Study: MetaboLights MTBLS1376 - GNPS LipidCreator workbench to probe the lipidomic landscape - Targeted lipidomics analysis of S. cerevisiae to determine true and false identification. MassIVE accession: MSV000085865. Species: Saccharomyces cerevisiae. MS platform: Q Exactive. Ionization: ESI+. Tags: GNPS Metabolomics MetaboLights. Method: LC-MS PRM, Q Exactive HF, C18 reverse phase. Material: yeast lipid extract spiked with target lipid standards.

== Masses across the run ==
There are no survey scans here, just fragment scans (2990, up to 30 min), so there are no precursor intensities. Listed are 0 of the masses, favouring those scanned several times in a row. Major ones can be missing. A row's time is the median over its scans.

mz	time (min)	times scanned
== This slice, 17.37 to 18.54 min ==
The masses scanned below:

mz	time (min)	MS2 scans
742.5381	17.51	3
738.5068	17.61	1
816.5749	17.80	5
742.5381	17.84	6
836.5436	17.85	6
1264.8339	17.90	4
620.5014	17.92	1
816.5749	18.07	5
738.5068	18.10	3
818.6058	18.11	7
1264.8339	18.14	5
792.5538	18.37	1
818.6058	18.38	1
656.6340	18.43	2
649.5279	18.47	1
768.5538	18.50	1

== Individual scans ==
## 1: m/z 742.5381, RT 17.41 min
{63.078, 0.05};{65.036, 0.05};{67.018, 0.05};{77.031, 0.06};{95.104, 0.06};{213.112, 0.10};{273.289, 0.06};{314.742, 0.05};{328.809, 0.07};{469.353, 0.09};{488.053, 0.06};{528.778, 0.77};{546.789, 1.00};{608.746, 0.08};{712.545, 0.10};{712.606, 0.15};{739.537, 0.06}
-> Ion formula probably C41H77NO8P+. A better scan would help confirm this. Some main peaks are unassigned, so the spectrum may be mixed.

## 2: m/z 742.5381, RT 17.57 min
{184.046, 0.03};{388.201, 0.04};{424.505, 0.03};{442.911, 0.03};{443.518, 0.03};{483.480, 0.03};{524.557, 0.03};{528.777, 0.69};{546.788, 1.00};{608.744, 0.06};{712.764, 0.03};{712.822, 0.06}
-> Ion formula probably C41H77NO8P+. A better scan would help confirm this. Some main peaks are unassigned, so the spectrum may be mixed.

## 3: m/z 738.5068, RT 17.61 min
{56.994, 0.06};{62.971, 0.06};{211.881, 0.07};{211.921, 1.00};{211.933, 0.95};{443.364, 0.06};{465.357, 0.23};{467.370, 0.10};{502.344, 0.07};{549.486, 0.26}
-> Ion formula probably C41H73NO8P+. Some main peaks are unassigned, so the spectrum may be mixed.

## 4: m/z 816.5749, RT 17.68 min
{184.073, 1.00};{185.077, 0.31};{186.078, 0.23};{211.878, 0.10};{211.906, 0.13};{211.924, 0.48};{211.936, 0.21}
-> Tentatively the lipid PC 36:3;O2 (C44H82NO10P, [M+H]+).

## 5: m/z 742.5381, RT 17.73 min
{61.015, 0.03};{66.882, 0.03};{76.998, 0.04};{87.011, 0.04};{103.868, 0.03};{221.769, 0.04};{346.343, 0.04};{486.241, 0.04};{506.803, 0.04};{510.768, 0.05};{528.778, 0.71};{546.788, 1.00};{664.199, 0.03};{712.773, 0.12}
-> Ion formula probably C41H77NO8P+. A better scan would help confirm this. Some main peaks are unassigned, so the spectrum may be mixed.

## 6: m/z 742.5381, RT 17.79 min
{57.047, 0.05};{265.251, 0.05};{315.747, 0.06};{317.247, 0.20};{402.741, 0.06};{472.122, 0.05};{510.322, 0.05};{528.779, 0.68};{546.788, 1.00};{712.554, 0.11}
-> Ion formula probably C41H77NO8P+. A better scan would help confirm this. Some main peaks are unassigned, so the spectrum may be mixed.

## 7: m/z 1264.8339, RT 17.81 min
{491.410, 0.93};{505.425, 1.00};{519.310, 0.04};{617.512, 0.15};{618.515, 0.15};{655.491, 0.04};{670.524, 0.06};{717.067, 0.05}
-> Tentatively the lipid CL 57:4 (C66H120O17P2, [M+NH4]+).
Peaks: m/z 505.425 C32H57O4+ | m/z 491.410 C31H55O4+

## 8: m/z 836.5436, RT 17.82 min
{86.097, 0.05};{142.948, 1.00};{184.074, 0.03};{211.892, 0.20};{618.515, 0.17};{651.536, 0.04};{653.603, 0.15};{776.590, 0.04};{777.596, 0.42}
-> Ion formula probably C46H79NO10P+. The call may need more than this one scan. Some main peaks are unassigned, so the spectrum may be mixed.

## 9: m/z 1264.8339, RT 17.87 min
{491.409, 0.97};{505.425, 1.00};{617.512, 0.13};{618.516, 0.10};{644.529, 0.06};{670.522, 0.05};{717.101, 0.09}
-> Tentatively the lipid CL 57:4 (C66H120O17P2, [M+NH4]+).
Peaks: m/z 505.425 C32H57O4+ | m/z 491.409 C31H55O4+

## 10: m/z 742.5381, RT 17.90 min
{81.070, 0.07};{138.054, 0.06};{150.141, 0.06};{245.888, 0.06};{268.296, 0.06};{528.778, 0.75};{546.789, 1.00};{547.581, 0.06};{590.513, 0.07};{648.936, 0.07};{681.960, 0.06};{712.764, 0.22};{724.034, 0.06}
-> Ion formula probably C41H77NO8P+. A better scan would help confirm this. Some main peaks are unassigned, so the spectrum may be mixed.

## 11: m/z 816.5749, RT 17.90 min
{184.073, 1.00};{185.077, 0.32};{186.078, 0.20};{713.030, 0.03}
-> [M+H]+ of PS 38:2, C44H82NO10P.
Peaks: m/z 184.073 C5H15NO4P+

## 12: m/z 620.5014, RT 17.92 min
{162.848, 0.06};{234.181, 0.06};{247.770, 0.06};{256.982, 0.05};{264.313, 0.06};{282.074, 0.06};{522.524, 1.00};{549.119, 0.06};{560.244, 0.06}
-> Likely the lipid CerP 34:0;O2 (C34H70NO6P, [M+H]+).
Peaks: m/z 522.524 C34H68NO2+ (H3PO4 lost)

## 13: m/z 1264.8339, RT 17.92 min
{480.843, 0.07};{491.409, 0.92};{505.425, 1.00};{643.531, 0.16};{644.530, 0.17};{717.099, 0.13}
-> Tentatively the lipid CL 57:4 (C66H120O17P2, [M+NH4]+).
Peaks: m/z 505.425 C32H57O4+ | m/z 491.409 C31H55O4+

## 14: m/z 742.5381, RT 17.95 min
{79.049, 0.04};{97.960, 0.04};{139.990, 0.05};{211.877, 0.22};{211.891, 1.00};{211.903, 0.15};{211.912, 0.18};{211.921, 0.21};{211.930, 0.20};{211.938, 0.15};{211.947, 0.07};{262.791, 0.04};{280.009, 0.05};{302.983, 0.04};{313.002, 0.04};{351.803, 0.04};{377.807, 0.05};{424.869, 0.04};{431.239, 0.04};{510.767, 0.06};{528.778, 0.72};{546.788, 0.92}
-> Ion formula probably C41H77NO8P+. A better scan would help confirm this. Some main peaks are unassigned, so the spectrum may be mixed.

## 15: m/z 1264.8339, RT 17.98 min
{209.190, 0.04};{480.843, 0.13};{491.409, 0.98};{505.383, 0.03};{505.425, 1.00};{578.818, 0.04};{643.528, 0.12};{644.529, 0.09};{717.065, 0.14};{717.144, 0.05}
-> Tentatively the lipid CL 57:4 (C66H120O17P2, [M+NH4]+).
Peaks: m/z 505.425 C32H57O4+ | m/z 491.409 C31H55O4+

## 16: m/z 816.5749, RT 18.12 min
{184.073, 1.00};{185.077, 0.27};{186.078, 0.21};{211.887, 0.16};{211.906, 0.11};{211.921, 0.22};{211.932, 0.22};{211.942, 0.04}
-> Tentatively the lipid PC 36:3;O2 (C44H82NO10P, [M+H]+).

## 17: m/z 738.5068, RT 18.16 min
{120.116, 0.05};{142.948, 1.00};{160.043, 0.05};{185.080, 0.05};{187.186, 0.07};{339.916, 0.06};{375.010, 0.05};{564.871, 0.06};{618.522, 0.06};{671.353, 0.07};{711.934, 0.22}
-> Ion formula probably C41H73NO8P+. Some main peaks are unassigned, so the spectrum may be mixed.

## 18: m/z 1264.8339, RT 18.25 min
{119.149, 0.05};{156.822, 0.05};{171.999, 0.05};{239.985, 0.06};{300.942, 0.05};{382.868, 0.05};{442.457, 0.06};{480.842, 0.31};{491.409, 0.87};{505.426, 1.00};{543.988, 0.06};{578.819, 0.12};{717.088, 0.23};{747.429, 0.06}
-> Tentatively the lipid CL 57:4 (C66H120O17P2, [M+NH4]+).
Peaks: m/z 505.426 C32H57O4+ | m/z 491.409 C31H55O4+

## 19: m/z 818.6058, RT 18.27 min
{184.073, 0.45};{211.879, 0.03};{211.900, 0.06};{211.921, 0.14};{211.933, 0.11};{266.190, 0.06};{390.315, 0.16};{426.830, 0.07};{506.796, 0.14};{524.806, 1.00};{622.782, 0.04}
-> Ion formula probably C48H85NO7P+. The call may need more than this one scan. Some main peaks are unassigned, so the spectrum may be mixed.

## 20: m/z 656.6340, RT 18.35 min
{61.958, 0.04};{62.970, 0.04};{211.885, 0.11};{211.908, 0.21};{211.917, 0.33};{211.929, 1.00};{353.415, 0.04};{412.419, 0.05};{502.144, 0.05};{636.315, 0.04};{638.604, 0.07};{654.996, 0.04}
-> Reads as inorganic or metal-containing ion.

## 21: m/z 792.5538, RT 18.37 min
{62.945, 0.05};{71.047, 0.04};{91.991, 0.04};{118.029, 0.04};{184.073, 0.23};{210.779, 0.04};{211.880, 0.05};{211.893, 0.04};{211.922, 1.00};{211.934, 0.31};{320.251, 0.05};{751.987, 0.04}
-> Ion formula probably C45H79NO8P+. Some main peaks are unassigned, so the spectrum may be mixed.

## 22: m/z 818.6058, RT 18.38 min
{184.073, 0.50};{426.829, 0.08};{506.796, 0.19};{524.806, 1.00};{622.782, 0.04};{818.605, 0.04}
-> Ion formula probably C48H85NO7P+. The call may need more than this one scan. Some main peaks are unassigned, so the spectrum may be mixed.

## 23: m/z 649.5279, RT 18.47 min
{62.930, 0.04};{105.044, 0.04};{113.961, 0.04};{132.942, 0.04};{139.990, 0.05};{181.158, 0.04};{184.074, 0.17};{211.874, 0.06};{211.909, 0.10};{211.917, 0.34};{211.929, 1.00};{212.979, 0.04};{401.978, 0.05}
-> Ion formula probably C35H74N2O6P+. A better scan would help confirm this. Some main peaks are unassigned, so the spectrum may be mixed.

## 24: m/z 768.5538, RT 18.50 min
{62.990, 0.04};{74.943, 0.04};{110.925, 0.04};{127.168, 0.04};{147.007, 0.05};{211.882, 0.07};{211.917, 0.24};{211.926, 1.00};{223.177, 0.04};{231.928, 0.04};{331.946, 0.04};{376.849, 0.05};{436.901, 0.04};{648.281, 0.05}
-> Ion formula probably C43H79NO8P+. Some main peaks are unassigned, so the spectrum may be mixed.

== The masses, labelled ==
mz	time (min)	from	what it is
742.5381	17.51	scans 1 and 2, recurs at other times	tentatively C41H77NO8P+ (the spectrum may be mixed) (perhaps background, or a peak's tail)
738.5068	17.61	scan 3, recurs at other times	tentatively C41H73NO8P+ (the spectrum may be mixed) (perhaps background, or a peak's tail)
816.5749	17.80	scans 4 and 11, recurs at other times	PS 38:2, C44H82NO10P [M+H]+ (perhaps background, or a peak's tail)
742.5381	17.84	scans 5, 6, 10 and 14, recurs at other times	tentatively C41H77NO8P+ (the spectrum may be mixed) (perhaps background, or a peak's tail)
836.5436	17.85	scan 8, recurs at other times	tentatively C46H79NO10P+ (the spectrum may be mixed) (perhaps background, or a peak's tail)
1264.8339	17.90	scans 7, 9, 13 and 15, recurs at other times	tentatively CL 57:4, C66H120O17P2 [M+NH4]+ (perhaps background, or a peak's tail)
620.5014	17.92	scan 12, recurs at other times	likely CerP 34:0;O2, C34H70NO6P [M+H]+ (perhaps background, or a peak's tail)
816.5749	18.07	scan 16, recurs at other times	tentatively PC 36:3;O2, C44H82NO10P [M+H]+ (perhaps background, or a peak's tail)
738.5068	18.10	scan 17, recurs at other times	tentatively C41H73NO8P+ (the spectrum may be mixed) (perhaps background, or a peak's tail)
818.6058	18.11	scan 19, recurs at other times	tentatively C48H85NO7P+ (the spectrum may be mixed) (perhaps background, or a peak's tail)
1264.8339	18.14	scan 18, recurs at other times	tentatively CL 57:4, C66H120O17P2 [M+NH4]+ (perhaps background, or a peak's tail)
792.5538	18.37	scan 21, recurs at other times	tentatively C45H79NO8P+ (the spectrum may be mixed) (perhaps background, or a peak's tail)
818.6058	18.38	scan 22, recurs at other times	tentatively C48H85NO7P+ (the spectrum may be mixed) (perhaps background, or a peak's tail)
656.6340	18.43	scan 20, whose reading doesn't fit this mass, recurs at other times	unknown (perhaps background, or a peak's tail)
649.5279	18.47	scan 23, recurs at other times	tentatively C35H74N2O6P+ (the spectrum may be mixed) (perhaps background, or a peak's tail)
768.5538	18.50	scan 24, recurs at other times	tentatively C43H79NO8P+ (the spectrum may be mixed) (perhaps background, or a peak's tail)